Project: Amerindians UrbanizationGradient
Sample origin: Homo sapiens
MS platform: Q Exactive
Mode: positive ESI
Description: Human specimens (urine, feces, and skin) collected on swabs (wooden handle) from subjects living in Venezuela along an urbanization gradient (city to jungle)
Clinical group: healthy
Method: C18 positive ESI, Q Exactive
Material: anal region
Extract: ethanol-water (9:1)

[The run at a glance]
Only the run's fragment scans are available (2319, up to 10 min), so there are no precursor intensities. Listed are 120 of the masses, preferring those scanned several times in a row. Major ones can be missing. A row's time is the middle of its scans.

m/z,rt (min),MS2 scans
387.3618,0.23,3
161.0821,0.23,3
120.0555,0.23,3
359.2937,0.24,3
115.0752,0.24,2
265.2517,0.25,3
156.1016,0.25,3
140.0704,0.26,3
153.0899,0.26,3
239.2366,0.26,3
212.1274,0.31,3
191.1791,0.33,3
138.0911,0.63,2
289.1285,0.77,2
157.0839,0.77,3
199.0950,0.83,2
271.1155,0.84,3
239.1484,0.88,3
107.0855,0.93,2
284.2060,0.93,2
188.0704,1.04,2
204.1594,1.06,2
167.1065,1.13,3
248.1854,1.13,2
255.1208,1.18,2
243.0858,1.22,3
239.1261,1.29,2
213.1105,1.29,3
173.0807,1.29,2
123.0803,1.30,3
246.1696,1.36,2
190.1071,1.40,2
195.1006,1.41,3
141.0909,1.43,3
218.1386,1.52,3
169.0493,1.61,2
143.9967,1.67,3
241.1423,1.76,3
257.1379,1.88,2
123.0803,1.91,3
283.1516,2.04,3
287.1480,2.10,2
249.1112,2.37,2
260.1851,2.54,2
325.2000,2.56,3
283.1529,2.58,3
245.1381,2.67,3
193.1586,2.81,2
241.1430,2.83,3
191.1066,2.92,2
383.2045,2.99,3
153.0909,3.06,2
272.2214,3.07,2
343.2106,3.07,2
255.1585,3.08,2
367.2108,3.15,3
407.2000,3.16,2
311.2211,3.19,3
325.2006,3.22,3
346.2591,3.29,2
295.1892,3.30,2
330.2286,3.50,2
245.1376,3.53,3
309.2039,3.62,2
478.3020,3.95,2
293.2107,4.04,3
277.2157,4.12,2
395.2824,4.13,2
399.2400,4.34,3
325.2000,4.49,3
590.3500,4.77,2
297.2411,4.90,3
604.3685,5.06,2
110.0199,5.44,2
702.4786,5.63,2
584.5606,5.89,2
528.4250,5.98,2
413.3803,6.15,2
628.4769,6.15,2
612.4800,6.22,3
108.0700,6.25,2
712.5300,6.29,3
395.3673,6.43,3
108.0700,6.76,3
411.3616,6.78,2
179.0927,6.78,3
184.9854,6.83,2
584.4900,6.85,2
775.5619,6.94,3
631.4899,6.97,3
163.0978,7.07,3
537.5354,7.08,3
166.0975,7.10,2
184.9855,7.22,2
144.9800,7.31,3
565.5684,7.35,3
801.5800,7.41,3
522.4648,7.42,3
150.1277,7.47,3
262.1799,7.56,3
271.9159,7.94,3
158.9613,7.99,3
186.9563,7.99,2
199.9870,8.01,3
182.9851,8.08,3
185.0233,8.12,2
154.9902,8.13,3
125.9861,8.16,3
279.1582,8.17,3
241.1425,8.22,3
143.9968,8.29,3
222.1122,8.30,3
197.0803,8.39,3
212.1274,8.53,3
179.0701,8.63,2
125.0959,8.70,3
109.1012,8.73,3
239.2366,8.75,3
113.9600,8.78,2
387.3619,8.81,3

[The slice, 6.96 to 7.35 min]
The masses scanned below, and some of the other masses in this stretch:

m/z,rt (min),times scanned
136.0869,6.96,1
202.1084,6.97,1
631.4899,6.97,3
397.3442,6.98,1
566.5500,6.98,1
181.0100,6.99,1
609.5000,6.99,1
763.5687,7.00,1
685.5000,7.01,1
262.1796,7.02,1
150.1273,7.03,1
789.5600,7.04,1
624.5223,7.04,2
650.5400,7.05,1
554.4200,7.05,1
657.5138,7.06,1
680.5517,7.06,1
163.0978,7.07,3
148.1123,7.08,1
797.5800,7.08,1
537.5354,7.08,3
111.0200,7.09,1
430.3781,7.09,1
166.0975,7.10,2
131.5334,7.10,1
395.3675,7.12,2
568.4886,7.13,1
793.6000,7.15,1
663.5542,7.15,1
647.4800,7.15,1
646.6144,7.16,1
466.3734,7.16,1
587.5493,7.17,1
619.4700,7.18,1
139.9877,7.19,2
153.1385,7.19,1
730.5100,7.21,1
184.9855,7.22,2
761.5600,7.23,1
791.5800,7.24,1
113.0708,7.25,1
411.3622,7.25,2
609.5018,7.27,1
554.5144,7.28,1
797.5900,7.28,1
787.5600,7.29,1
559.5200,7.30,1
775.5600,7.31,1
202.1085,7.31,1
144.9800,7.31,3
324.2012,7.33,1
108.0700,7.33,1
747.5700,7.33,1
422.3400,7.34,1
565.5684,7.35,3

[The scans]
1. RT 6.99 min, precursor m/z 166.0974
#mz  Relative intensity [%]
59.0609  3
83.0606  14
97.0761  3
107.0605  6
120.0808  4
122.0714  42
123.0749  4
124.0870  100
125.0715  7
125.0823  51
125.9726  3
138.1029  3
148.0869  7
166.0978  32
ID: Ion C8H12N3O+, likely [M+H]+ of C8H11N3O; structure open.
Peak formulas, by exact mass: m/z 166.0978 C8H12N3O+ precursor | m/z 148.0869 C8H10N3+ | m/z 125.0715 C6H9N2O+ | m/z 124.0870 C6H10N3+ | m/z 122.0714 C6H8N3+ | m/z 107.0605 C6H7N2+ | m/z 83.0606 C4H7N2+
Chance of each structure for C8H11N3O [M+H]+: N-[(2-methylpyrimidin-4-yl)methyl]acetamide, CC(=O)NCc1ccnc(C)n1, p=0.05 | CC(=O)Cc1cnc(C)nc1N (in silico), p=0.05 | Cc1ncc(CCC=O)c(N)n1 (in silico), p=0.03 | none of these, p=0.87

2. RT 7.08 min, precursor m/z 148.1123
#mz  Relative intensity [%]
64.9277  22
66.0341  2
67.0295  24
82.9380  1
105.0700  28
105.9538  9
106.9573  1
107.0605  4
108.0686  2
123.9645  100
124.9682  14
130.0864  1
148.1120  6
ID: The ion is C10H14N+. This scan alone may not settle the call. Much of the strong signal is not assigned to this ion.

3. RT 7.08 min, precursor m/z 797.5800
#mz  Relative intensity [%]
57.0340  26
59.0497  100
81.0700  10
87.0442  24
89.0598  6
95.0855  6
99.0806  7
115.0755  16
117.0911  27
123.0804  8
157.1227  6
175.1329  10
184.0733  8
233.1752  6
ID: Ion formula probably C42H83N2NaO8P+. This ion alone may not settle the call.
Peak formulas, by exact mass: m/z 233.1752 C12H25O4+ | m/z 175.1329 C9H19O3+ | m/z 157.1227 C9H17O2+ | m/z 117.0911 C6H13O2+ | m/z 115.0755 C6H11O2+ | m/z 99.0806 C6H11O+ | m/z 95.0855 C7H11+ | m/z 87.0442 C4H7O2+ | m/z 81.0700 C6H9+ | m/z 59.0497 C3H7O+ | m/z 57.0340 C3H5O+

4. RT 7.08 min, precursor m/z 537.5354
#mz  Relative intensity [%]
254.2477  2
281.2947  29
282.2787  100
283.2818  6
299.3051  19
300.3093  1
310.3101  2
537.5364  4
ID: Tentatively N-[2-(hexadecanoylamino)ethyl]hexadecanamide, CCCCCCCCCCCCCCCC(=O)NCCNC(=O)CCCCCCCCCCCCCCC or a related isomer (C34H68N2O2, [M+H]+). Class: Fatty Acyls.
Peak formulas, by exact mass: m/z 537.5364 C34H69N2O2+ precursor | m/z 299.3051 C18H39N2O+ | m/z 282.2787 C18H36NO+ | m/z 281.2947 C18H37N2+

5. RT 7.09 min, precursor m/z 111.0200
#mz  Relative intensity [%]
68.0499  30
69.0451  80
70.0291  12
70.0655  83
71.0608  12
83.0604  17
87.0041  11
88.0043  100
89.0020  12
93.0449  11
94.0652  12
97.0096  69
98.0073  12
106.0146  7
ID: Formula: undetermined. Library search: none.

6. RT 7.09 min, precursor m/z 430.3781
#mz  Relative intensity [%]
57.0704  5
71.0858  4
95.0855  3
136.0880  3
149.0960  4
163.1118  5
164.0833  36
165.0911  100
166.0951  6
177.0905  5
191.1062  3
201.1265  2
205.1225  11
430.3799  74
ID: Formula: undetermined. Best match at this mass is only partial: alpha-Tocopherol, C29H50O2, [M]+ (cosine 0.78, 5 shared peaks).

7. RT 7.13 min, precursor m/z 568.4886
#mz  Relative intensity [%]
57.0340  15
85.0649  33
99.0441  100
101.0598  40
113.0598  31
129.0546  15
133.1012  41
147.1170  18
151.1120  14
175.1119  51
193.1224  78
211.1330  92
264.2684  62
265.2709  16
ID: By mass alone: 151.1120 C10H15O+, 147.1170 C11H15+, 57.0340 C3H5O+. Formula: undetermined. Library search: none.

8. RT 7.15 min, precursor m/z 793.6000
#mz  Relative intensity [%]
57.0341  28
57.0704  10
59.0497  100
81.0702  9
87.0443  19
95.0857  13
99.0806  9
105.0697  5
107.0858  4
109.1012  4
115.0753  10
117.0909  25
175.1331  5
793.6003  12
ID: By mass alone: 95.0857 C7H11+, 87.0443 C4H7O2+, 81.0702 C6H9+, 59.0497 C3H7O+, 57.0704 C4H9+, 57.0341 C3H5O+. Formula: undetermined. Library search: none.

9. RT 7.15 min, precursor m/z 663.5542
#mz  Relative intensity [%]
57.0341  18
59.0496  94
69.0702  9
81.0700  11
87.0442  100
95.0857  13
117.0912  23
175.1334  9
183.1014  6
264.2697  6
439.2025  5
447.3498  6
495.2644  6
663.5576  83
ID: Ranked ion formulas (unconfirmed): C41H75O6+, score 0.72. Top candidate: [M+H]+ of C41H74O6. Under C41H75O6+: fragments: 183.1014 C10H15O3+, 175.1334 C9H19O3+, 117.0912 C6H13O2+, 95.0857 C7H11+, 87.0442 C4H7O2+, 81.0700 C6H9+, 69.0702 C5H9+, 59.0496 C3H7O+, 57.0341 C3H5O+. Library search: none.

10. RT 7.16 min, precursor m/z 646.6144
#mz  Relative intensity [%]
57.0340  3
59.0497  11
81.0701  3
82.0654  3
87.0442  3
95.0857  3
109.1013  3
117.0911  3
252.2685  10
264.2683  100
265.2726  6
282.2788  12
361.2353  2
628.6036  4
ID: Level 3: Cer 18:1;O2/24:2 | C42H79NO3 | [M+H]+.
Peak formulas, by exact mass: m/z 282.2788 C18H36NO+ | m/z 264.2683 C18H34N+ | m/z 252.2685 C17H34N+ | m/z 59.0497 C3H7O+

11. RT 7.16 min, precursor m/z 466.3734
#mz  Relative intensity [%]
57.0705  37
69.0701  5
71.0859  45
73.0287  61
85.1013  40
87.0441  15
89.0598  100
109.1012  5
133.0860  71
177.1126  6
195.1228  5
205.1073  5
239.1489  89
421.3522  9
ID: Ion C24H52NO7+, likely [M+NH4]+ of C24H48O7; structure open. Class: Carboxylic acids and derivatives.
Peak formulas, by exact mass: m/z 421.3522 C23H49O6+ | m/z 239.1489 C10H23O6+ | m/z 205.1073 C9H17O5+ | m/z 195.1228 C8H19O5+ | m/z 109.1012 C8H13+ | m/z 87.0441 C4H7O2+ | m/z 85.1013 C6H13+ | m/z 73.0287 C3H5O2+ | m/z 71.0859 C5H11+ | m/z 69.0701 C5H9+ | m/z 57.0705 C4H9+
Chance of each structure for C24H48O7 [M+NH4]+: CCCCCCCCCCCCCC(=O)OCCOCCOCCOCCOCCO, p=0.07 | CCCCCCCCCCCCCOCCOCCOCCOCCOCCOC=O (in silico), p=0.07 | CCCCCCCCCCCCOCCOCCOCCOCCOCCOC(C)=O, p=0.04 | none of these, p=0.82

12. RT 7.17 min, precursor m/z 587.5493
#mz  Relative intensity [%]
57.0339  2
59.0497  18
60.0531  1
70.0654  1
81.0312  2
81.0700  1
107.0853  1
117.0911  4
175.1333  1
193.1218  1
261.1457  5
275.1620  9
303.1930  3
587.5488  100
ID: Tentatively N-[2-(hexadecanoylamino)ethyl]octadecanamide, CCCCCCCCCCCCCCCCCC(=O)NCCNC(=O)CCCCCCCCCCCCCCC or a related isomer (C36H72N2O2, [M+Na]+). This ion alone may not settle the call.
Peak formulas, by exact mass: m/z 587.5488 C36H72N2NaO2+ precursor | m/z 193.1218 C12H17O2+ | m/z 117.0911 C6H13O2+ | m/z 107.0853 C8H11+ | m/z 81.0700 C6H9+ | m/z 81.0312 C3H6NaO+ | m/z 70.0654 C4H8N+ | m/z 59.0497 C3H7O+ | m/z 57.0339 C3H5O+

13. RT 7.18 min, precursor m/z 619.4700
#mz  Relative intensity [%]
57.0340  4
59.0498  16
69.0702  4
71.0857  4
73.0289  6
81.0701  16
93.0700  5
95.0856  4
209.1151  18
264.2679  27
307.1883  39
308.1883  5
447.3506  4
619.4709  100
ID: By mass alone: 95.0856 C7H11+, 93.0700 C7H9+, 81.0701 C6H9+, 73.0289 C3H5O2+, 71.0857 C5H11+, 69.0702 C5H9+, 59.0498 C3H7O+, 57.0340 C3H5O+. Formula: undetermined. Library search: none.

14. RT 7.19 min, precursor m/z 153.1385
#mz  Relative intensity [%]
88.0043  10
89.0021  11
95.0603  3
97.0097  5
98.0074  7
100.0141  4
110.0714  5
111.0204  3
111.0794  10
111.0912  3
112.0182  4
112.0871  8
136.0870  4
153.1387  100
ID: Ion formula probably C9H17N2+. This ion alone may not settle the call.

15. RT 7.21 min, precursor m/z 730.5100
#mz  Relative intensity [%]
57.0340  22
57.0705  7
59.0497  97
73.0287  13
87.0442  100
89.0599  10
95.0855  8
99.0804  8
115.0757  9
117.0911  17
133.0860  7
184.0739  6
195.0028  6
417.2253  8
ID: By mass alone: 115.0757 C6H11O2+, 95.0855 C7H11+, 89.0599 C4H9O2+, 87.0442 C4H7O2+, 73.0287 C3H5O2+, 59.0497 C3H7O+, 57.0705 C4H9+, 57.0340 C3H5O+. Formula: undetermined. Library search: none.

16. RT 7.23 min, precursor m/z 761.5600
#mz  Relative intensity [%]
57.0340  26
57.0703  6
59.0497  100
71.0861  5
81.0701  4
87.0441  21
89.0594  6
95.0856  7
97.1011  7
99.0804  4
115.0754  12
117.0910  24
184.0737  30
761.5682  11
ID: By mass alone: 97.1011 C7H13+, 95.0856 C7H11+, 89.0594 C4H9O2+, 87.0441 C4H7O2+, 71.0861 C5H11+, 59.0497 C3H7O+, 57.0703 C4H9+, 57.0340 C3H5O+. Formula: undetermined. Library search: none.

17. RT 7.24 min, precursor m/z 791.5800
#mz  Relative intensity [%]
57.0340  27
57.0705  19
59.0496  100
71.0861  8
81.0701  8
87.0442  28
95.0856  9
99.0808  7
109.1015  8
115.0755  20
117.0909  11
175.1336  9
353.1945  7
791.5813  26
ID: By mass alone: 109.1015 C8H13+, 99.0808 C6H11O+, 95.0856 C7H11+, 87.0442 C4H7O2+, 81.0701 C6H9+, 71.0861 C5H11+, 59.0496 C3H7O+, 57.0705 C4H9+, 57.0340 C3H5O+. Formula: undetermined. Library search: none.

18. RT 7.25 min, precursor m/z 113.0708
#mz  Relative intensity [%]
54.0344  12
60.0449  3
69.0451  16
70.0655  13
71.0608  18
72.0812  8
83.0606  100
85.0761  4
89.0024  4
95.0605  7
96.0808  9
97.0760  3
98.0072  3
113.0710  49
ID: Ion C5H9N2O+, likely [M+H]+ of C5H8N2O; structure open.
Peak formulas, by exact mass: m/z 113.0710 C5H9N2O+ precursor | m/z 95.0605 C5H7N2+ | m/z 83.0606 C4H7N2+ | m/z 71.0608 C3H7N2+ | m/z 70.0655 C4H8N+ | m/z 69.0451 C3H5N2+ | m/z 54.0344 C3H4N+

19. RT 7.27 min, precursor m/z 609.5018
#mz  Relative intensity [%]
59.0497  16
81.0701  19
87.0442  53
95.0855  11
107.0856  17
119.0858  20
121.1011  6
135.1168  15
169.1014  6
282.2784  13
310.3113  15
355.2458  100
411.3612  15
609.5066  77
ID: By mass alone: 169.1014 C13H13+, 135.1168 C10H15+, 119.0858 C9H11+, 107.0856 C8H11+, 95.0855 C7H11+, 87.0442 C4H7O2+, 81.0701 C6H9+, 59.0497 C3H7O+. Formula: undetermined. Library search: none.

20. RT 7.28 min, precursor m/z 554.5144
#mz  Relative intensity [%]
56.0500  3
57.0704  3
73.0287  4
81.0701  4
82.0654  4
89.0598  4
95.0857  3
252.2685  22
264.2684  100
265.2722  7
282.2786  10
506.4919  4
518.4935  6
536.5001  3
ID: Ion C34H68NO4+, likely [M+H]+ of C34H67NO4; structure open.
Peak formulas, by exact mass: m/z 518.4935 C34H64NO2+ | m/z 282.2786 C18H36NO+ | m/z 264.2684 C18H34N+ | m/z 252.2685 C17H34N+ | m/z 82.0654 C5H8N+ | m/z 73.0287 C3H5O2+

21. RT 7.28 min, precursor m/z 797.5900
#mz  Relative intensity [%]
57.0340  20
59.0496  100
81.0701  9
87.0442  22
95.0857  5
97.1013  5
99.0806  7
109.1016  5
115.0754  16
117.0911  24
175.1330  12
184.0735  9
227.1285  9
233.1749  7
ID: By mass alone: 109.1016 C8H13+, 97.1013 C7H13+, 87.0442 C4H7O2+, 81.0701 C6H9+, 59.0496 C3H7O+, 57.0340 C3H5O+. Formula: undetermined. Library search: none.

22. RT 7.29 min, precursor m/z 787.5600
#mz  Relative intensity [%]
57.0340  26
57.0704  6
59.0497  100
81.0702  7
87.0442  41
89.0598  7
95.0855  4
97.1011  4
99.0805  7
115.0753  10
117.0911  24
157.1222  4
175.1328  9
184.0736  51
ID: By mass alone: 89.0598 C4H9O2+, 87.0442 C4H7O2+, 81.0702 C6H9+, 59.0497 C3H7O+, 57.0704 C4H9+, 57.0340 C3H5O+. Formula: undetermined. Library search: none.

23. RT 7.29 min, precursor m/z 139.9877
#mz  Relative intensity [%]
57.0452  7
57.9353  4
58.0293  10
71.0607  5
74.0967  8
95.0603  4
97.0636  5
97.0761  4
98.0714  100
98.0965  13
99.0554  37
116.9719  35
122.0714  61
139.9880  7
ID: Likely inorganic or metal-containing ion. This scan alone may not settle the call.

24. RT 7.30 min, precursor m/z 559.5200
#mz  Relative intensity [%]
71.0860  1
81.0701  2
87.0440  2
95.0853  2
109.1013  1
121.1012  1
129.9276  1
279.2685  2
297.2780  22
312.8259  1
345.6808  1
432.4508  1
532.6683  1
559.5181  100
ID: Ion formula probably C36H67N2O2+. This scan alone may not settle the call.
Peak formulas, by exact mass: m/z 559.5181 C36H67N2O2+ precursor | m/z 297.2780 C19H37O2+ | m/z 279.2685 C19H35O+ | m/z 109.1013 C8H13+ | m/z 95.0853 C7H11+ | m/z 87.0440 C4H7O2+ | m/z 81.0701 C6H9+ | m/z 71.0860 C5H11+

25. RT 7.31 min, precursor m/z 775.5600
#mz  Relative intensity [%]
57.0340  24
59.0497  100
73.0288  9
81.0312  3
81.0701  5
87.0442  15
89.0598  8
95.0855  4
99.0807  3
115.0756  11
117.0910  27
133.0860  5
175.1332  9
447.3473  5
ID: By mass alone: 115.0756 C6H11O2+, 89.0598 C4H9O2+, 87.0442 C4H7O2+, 73.0288 C3H5O2+, 59.0497 C3H7O+, 57.0340 C3H5O+. Formula: undetermined. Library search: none.

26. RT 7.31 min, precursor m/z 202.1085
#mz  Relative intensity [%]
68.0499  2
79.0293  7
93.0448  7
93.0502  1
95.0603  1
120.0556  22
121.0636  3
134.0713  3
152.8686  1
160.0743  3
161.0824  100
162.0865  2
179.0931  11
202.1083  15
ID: The ion is C10H12N5+.
Peak formulas, by exact mass: m/z 202.1083 C10H12N5+ precursor | m/z 161.0824 C8H9N4+ | m/z 120.0556 C6H6N3+ | m/z 93.0448 C5H5N2+ | m/z 79.0293 C4H3N2+

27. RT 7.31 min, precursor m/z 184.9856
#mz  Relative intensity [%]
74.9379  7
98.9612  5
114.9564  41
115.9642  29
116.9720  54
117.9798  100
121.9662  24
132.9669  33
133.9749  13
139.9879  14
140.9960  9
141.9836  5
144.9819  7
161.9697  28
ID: Likely inorganic or metal-containing ion.

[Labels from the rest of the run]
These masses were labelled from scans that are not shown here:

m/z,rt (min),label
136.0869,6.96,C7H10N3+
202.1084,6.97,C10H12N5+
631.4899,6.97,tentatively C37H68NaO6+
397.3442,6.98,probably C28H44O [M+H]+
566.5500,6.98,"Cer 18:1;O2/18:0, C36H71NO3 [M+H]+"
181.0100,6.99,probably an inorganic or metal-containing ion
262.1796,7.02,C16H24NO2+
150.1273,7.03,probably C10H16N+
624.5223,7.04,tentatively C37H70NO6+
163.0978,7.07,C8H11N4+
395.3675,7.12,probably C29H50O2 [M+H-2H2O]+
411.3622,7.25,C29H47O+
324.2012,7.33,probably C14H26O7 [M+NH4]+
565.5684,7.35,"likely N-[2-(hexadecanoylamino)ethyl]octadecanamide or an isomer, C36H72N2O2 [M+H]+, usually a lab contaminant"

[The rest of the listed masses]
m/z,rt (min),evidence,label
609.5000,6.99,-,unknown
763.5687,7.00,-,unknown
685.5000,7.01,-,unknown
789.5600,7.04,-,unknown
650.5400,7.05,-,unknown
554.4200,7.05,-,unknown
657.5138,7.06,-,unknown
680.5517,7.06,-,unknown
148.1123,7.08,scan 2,probably C10H14N+ (the spectrum may be mixed)
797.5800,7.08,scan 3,tentatively C42H83N2NaO8P+
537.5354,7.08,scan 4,"tentatively N-[2-(hexadecanoylamino)ethyl]hexadecanamide or an isomer, C34H68N2O2 [M+H]+, usually a lab contaminant"
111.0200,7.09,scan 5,unknown
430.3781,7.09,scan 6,unknown
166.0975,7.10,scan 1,probably C8H11N3O [M+H]+
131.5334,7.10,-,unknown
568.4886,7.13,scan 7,unknown
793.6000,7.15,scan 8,unknown
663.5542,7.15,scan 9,unknown
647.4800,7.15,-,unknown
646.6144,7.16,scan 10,"Cer 18:1;O2/24:2, C42H79NO3 [M+H]+"
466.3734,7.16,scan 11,probably C24H48O7 [M+NH4]+
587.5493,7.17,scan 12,"tentatively N-[2-(hexadecanoylamino)ethyl]octadecanamide or an isomer, C36H72N2O2 [M+Na]+, usually a lab contaminant"
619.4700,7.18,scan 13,unknown
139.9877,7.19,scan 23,probably an inorganic or metal-containing ion
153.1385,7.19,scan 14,tentatively C9H17N2+
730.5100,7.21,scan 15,unknown
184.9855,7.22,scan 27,probably an inorganic or metal-containing ion
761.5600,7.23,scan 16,unknown
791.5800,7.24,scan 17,unknown
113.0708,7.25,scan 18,probably C5H8N2O [M+H]+
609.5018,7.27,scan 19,unknown
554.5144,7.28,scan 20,probably C34H67NO4 [M+H]+
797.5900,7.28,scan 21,unknown
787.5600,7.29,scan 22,unknown
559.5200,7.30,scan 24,tentatively C36H67N2O2+
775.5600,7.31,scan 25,unknown
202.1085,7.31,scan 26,C10H12N5+
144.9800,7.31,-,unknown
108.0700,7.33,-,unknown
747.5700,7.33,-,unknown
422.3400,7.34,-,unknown